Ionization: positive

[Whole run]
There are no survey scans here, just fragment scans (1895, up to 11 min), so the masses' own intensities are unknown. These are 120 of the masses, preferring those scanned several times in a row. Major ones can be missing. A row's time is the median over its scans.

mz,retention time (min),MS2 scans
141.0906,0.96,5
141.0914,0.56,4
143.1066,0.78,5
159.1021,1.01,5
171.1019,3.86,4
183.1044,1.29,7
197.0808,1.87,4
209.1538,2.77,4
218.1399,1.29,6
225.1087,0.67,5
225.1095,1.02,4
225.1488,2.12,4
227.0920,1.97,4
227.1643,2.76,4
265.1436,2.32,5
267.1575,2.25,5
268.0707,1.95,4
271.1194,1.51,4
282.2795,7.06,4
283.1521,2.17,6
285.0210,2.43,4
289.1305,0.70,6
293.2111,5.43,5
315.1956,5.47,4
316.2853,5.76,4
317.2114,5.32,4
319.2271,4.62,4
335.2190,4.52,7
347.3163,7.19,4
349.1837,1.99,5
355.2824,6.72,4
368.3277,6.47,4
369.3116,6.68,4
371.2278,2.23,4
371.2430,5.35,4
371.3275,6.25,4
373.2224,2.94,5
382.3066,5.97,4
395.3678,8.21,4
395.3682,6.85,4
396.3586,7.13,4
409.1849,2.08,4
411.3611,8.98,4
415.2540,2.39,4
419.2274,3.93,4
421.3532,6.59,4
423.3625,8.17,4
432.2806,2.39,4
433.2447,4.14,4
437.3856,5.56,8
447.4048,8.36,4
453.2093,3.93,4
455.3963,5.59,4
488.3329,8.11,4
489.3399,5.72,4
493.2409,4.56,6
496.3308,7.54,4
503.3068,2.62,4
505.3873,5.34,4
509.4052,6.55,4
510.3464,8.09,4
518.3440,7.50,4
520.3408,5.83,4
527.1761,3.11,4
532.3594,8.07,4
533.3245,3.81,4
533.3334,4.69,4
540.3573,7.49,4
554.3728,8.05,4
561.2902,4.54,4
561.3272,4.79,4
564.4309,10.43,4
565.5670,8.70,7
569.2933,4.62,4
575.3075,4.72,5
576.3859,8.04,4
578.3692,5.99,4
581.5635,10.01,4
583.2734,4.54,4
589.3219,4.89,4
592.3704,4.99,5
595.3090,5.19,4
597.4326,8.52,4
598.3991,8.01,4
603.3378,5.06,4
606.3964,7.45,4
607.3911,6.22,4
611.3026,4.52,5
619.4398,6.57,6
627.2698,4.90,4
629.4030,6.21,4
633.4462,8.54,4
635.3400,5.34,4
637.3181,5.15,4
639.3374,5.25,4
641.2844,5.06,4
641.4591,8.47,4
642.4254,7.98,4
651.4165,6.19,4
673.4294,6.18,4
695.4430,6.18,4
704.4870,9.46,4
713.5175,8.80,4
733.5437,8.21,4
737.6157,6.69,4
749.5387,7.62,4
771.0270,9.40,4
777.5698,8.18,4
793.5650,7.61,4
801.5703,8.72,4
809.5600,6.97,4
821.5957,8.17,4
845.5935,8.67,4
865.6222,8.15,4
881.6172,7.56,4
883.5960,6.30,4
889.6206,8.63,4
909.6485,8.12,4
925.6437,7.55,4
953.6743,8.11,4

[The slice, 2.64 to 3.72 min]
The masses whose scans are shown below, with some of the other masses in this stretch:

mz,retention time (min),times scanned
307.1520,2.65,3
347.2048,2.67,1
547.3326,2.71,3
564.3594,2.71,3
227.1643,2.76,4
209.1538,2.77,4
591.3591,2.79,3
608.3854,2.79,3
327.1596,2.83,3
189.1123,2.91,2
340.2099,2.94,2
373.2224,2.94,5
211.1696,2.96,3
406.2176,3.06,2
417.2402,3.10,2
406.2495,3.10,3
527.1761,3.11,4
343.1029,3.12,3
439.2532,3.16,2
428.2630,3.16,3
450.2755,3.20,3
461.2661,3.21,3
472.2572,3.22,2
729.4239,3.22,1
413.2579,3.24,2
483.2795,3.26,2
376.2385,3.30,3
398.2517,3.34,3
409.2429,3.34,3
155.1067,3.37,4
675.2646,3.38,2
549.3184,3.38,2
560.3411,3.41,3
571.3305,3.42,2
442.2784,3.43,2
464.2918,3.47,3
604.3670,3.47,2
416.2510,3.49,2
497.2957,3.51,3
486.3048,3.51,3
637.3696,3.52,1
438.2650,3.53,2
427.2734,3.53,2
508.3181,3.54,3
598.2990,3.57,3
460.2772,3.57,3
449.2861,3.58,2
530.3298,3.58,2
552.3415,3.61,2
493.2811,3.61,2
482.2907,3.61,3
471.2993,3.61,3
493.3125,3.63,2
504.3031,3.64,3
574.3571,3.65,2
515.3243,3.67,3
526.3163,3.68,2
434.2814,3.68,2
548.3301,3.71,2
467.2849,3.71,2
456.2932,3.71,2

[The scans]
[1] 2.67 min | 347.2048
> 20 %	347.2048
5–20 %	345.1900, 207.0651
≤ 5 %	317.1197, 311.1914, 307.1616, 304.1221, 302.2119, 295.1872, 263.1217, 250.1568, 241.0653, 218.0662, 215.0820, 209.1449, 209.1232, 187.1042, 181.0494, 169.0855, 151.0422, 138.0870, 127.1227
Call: By mass alone: 127.1227 C7H15N2+.

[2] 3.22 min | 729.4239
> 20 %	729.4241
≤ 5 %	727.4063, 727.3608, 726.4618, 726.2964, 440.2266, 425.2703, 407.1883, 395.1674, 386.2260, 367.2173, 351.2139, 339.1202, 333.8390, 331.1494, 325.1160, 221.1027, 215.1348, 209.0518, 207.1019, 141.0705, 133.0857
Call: By mass alone: 141.0705 C11H9+.

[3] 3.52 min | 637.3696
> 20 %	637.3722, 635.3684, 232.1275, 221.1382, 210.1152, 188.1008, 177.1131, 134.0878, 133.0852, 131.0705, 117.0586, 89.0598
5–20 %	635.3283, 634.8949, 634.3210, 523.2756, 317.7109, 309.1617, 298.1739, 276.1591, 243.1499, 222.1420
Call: By mass alone: 131.0705 C6H11O3+, 89.0598 C4H9O2+. Possible markers: 89.0598 (polyethylene glycol unit).

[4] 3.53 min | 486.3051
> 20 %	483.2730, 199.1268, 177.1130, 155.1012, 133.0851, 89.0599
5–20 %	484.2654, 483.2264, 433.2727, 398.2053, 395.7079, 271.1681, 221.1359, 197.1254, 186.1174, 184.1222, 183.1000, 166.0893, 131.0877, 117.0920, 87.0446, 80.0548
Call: Best ion formula, uncertain: C25H44NO8+.
Annotated peaks: 87.0446 C4H7O2+; 89.0599 C4H9O2+

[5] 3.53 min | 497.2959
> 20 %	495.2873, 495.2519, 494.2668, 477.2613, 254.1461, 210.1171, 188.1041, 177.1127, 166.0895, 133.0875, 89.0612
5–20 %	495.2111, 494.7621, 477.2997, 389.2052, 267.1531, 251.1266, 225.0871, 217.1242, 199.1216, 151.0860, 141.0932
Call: Best ion formula, uncertain: C23H45O11+. This scan alone may not settle the call. Much of the strong signal is not assigned to this ion.

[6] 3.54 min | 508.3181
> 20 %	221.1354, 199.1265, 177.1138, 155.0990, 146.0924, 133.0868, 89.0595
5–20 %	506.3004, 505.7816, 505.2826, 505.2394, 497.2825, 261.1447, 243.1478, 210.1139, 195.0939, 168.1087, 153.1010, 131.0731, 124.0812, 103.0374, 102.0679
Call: By mass alone: 146.0924 C5H12N3O2+, 89.0595 C4H9O2+. Possible markers: 89.0595 (polyethylene glycol unit).

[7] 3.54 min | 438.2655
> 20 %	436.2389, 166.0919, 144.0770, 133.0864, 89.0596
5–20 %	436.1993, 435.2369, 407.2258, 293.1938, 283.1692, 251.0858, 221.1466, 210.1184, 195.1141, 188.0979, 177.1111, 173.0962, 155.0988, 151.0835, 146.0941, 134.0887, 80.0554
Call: By mass alone: 89.0596 C4H9O2+. Possible markers: 89.0596 (polyethylene glycol unit).

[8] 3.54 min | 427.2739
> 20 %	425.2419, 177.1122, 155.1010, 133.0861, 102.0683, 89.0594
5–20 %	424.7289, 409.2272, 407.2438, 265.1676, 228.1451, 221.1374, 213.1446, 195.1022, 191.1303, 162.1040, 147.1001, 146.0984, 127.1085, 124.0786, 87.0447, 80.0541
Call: Best ion formula, uncertain: C20H43O7S+. This scan alone may not settle the call.
Possible structures for C20H42O7S [M+H]+ (probability): 2-[2-(2-tetradecoxyethoxy)ethoxy]ethyl hydrogen sulfate, CCCCCCCCCCCCCCOCCOCCOCCOS(=O)(=O)O, p=0.22; OCCOCCOCCOCCOCCOCCOCCCCCCCCS, p=0.03; something else, p=0.75
Annotated peaks: 87.0447 C4H7O2+; 89.0594 C4H9O2+; 162.1040 C11H14O+•; 195.1022 C11H15O3+; 221.1374 C10H21O5+

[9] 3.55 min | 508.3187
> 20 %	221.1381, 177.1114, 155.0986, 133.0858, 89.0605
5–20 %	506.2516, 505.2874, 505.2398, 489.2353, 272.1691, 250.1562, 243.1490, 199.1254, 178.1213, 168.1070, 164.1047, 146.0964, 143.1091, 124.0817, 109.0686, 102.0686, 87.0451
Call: By mass alone: 146.0964 C10H12N+.

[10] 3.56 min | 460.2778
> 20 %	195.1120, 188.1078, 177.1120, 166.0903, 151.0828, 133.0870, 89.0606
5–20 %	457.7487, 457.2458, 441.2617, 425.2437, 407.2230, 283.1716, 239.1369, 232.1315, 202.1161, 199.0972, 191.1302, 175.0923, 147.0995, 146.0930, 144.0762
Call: By mass alone: 144.0762 C5H10N3O2+.

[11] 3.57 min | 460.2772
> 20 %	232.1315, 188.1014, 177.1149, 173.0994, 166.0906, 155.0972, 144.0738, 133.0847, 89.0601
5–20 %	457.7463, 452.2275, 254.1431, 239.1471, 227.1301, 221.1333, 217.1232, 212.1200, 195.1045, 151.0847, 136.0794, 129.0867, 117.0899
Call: By mass alone: 89.0601 C4H9O2+. Possible markers: 89.0601 (polyethylene glycol unit).

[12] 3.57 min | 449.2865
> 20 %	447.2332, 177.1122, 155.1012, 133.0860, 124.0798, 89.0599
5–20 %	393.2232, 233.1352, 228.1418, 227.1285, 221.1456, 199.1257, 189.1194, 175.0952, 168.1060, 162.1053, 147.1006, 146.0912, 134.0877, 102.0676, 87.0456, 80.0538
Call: By mass alone: 89.0599 C4H9O2+. Possible markers: 89.0599 (polyethylene glycol unit).

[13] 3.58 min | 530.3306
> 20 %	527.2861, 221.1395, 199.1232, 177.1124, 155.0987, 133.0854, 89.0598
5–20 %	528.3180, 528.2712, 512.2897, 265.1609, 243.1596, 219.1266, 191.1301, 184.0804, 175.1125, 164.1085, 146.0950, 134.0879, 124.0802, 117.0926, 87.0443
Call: Best ion formula, uncertain: C27H48NO9+. This scan alone may not settle the call.
Annotated peaks: 87.0443 C4H7O2+; 89.0598 C4H9O2+; 175.1125 C12H15O+; 191.1301 C12H17NO+•; 243.1596 C13H23O4+

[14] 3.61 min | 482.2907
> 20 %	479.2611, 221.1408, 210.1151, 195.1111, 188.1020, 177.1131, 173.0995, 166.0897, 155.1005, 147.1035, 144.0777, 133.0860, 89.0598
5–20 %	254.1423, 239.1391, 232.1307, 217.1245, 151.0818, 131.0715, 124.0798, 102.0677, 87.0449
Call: Best ion formula, uncertain: C29H40NO5+.

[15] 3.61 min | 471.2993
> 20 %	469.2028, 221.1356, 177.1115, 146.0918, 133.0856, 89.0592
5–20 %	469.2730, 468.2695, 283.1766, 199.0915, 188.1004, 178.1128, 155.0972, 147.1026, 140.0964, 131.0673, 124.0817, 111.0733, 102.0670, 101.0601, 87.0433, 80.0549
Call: Best ion formula, uncertain: C21H44NO10+. The selected precursor is its M+1 isotope peak.

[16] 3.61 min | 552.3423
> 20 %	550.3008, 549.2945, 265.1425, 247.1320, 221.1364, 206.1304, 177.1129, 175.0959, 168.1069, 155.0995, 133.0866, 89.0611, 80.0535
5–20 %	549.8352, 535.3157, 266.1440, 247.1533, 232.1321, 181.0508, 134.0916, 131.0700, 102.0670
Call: Losses from the precursor: NH3 to 535.3157. By mass alone: 131.0700 C6H11O3+.

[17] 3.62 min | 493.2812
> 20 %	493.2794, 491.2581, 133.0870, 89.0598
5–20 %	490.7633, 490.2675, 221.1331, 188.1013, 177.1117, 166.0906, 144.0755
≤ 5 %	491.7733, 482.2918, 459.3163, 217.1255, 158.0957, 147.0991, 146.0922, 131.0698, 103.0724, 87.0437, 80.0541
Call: By mass alone: 158.0957 C11H12N+, 146.0922 C5H12N3O2+, 89.0598 C4H9O2+, 87.0437 C4H7O2+. Possible markers: 89.0598 (polyethylene glycol unit).

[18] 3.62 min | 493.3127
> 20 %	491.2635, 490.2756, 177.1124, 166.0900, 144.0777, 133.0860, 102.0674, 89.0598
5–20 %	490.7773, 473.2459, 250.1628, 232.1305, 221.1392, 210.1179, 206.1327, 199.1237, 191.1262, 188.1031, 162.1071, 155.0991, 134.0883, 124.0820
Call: By mass alone: 89.0598 C4H9O2+. Possible markers: 89.0598 (polyethylene glycol unit).

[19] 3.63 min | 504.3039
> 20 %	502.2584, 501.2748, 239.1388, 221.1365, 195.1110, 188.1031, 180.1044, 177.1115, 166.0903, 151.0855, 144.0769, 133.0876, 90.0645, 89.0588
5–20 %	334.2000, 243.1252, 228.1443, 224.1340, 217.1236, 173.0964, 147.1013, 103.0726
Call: Best ion formula, uncertain: C21H46NO12+. This scan alone may not settle the call.

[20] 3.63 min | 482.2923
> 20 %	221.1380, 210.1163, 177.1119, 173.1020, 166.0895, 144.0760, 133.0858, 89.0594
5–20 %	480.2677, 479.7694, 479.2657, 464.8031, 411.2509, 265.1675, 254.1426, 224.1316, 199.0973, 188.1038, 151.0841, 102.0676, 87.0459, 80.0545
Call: Best ion formula, uncertain: C29H40NO5+.
Annotated peaks: 199.0973 C10H15O4+; 411.2509 C26H35O4+ (C3H5NO lost)

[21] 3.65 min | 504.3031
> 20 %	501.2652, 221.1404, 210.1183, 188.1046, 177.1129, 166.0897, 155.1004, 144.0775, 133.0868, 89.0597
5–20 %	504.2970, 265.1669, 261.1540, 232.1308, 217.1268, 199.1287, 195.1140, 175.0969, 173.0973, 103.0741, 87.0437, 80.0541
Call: The ion is C21H46NO12+. This scan alone may not settle the call.
Annotated peaks: 87.0437 C4H7O2+; 89.0597 C4H9O2+; 175.0969 C8H15O4+; 221.1404 C13H19NO2+•; 504.2970 C21H46NO12+ (precursor)

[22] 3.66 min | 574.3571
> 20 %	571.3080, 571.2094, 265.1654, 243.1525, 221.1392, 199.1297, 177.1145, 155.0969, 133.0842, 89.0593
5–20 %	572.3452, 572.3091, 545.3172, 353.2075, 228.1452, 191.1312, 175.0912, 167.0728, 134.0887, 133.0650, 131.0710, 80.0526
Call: Best ion formula, uncertain: C29H52NO10+.

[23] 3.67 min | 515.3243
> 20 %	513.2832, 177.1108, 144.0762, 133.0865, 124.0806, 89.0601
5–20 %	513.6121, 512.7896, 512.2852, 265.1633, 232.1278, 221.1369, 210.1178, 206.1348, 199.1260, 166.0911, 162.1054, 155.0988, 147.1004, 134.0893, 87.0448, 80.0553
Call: Best ion formula, uncertain: C23H48NO11+. The selected precursor is its M+1 isotope peak.

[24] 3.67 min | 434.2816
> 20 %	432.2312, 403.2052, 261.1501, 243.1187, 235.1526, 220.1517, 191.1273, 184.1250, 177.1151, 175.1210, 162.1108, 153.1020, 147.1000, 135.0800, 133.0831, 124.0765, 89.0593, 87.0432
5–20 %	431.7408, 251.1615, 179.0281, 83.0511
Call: By mass alone: 153.1020 C8H13N2O+, 89.0593 C4H9O2+. Possible markers: 89.0593 (polyethylene glycol unit).

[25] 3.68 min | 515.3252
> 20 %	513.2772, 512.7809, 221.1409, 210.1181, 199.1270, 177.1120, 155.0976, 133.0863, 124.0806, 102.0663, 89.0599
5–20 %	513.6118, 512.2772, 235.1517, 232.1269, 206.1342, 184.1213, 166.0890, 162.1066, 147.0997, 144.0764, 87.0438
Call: Best ion formula, uncertain: C23H48NO11+. The selected precursor is its M+1 isotope peak.

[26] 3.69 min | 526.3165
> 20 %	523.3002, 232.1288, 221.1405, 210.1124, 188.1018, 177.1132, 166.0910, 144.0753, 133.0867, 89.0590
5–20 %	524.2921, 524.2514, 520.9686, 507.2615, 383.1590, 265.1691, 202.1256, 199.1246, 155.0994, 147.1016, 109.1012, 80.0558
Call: By mass alone: 147.1016 C7H15O3+, 109.1012 C8H13+, 89.0590 C4H9O2+. Possible markers: 89.0590 (polyethylene glycol unit).

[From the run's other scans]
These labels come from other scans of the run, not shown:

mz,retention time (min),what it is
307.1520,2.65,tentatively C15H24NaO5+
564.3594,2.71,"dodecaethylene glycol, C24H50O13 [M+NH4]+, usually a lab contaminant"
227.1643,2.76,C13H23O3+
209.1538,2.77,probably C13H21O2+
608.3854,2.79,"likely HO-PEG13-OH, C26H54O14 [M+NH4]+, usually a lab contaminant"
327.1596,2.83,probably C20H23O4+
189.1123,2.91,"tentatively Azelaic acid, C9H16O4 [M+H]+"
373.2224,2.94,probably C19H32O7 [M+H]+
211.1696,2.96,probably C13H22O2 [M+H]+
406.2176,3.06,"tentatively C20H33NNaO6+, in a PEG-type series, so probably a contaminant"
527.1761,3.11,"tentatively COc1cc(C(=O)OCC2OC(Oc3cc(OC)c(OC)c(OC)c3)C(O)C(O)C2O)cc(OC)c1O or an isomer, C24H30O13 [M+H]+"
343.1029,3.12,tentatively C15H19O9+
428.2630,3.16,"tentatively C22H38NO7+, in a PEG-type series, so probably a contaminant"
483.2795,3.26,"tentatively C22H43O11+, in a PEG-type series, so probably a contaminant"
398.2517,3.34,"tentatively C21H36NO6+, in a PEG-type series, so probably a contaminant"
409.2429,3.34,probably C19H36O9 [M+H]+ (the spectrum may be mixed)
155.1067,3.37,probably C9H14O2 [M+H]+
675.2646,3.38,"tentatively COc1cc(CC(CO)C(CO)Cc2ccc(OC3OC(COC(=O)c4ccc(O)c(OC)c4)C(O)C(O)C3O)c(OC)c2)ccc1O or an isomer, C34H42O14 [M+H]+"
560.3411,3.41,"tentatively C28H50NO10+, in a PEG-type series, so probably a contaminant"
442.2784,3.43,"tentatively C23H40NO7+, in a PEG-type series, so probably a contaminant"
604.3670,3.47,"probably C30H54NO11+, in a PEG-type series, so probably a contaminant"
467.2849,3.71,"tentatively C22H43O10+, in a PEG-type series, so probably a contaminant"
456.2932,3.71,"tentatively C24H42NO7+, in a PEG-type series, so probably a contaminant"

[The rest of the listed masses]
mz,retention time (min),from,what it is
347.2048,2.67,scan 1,unknown
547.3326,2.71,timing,"probably [M+H]+ of the molecule that gives 564.3594 (dodecaethylene glycol), usually a lab contaminant"
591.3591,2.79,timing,"probably [M+H]+ of the molecule that gives 608.3854 (likely HO-PEG13-OH), usually a lab contaminant"
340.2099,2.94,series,"likely a PEG-type polymer or detergent, one of a series 44.026 Da apart in neutral mass"
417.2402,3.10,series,"likely a PEG-type polymer or detergent, one of a series 44.026 Da apart in neutral mass"
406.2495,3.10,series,"likely a PEG-type polymer or detergent, one of a series 44.026 Da apart in neutral mass"
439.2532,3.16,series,"likely a PEG-type polymer or detergent, one of a series 44.026 Da apart in neutral mass"
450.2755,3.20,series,"likely a PEG-type polymer or detergent, one of a series 44.026 Da apart in neutral mass"
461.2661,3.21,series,"likely a PEG-type polymer or detergent, one of a series 44.026 Da apart in neutral mass"
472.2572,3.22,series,"likely a PEG-type polymer or detergent, one of a series 44.026 Da apart in neutral mass"
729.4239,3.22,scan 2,unknown
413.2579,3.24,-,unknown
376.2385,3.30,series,"likely a PEG-type polymer or detergent, one of a series 44.026 Da apart in neutral mass"
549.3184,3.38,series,"likely a PEG-type polymer or detergent, one of a series 44.026 Da apart in neutral mass"
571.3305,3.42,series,"likely a PEG-type polymer or detergent, one of a series 44.026 Da apart in neutral mass"
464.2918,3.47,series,"likely a PEG-type polymer or detergent, one of a series 44.026 Da apart in neutral mass"
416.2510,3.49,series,"likely a PEG-type polymer or detergent, one of a series 44.026 Da apart in neutral mass"
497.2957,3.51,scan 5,tentatively C23H45O11+ (the spectrum may be mixed)
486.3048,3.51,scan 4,"tentatively C25H44NO8+, in a PEG-type series, so probably a contaminant"
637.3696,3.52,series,"likely a PEG-type polymer or detergent, one of a series 44.026 Da apart in neutral mass"
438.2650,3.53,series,"likely a PEG-type polymer or detergent, one of a series 44.026 Da apart in neutral mass"
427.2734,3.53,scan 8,"tentatively C20H43O7S+, in a PEG-type series, so probably a contaminant"
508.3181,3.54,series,"likely a PEG-type polymer or detergent, one of a series 44.026 Da apart in neutral mass"
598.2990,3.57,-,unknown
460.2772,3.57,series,"likely a PEG-type polymer or detergent, one of a series 44.026 Da apart in neutral mass"
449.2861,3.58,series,"likely a PEG-type polymer or detergent, one of a series 44.026 Da apart in neutral mass"
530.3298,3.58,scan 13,"tentatively C27H48NO9+, in a PEG-type series, so probably a contaminant"
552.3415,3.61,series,"likely a PEG-type polymer or detergent, one of a series 44.026 Da apart in neutral mass"
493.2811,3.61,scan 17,unknown
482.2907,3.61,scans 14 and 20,"tentatively C29H40NO5+, in a PEG-type series, so probably a contaminant"
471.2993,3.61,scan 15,"perhaps an isotope peak of C21H44NO10+, in a PEG-type series, so probably a contaminant"
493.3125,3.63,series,"likely a PEG-type polymer or detergent, one of a series 44.026 Da apart in neutral mass"
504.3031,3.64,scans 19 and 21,"tentatively C21H46NO12+, in a PEG-type series, so probably a contaminant"
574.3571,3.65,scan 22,"tentatively C29H52NO10+, in a PEG-type series, so probably a contaminant"
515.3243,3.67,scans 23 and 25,"perhaps an isotope peak of C23H48NO11+, in a PEG-type series, so probably a contaminant"
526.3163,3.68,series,"likely a PEG-type polymer or detergent, one of a series 44.026 Da apart in neutral mass"
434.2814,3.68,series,"likely a PEG-type polymer or detergent, one of a series 44.026 Da apart in neutral mass"
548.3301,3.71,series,"likely a PEG-type polymer or detergent, one of a series 44.026 Da apart in neutral mass"

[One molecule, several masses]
- At 2.71 min, 2 masses probably come from one molecule, dodecaethylene glycol (C24H50O13), usually a lab contaminant: 564.3594 [M+NH4]+ and 547.3326 [M+H]+.
- At 2.79 min, 2 masses probably come from one molecule, likely HO-PEG13-OH (C26H54O14), usually a lab contaminant: 608.3854 [M+NH4]+ and 591.3591 [M+H]+.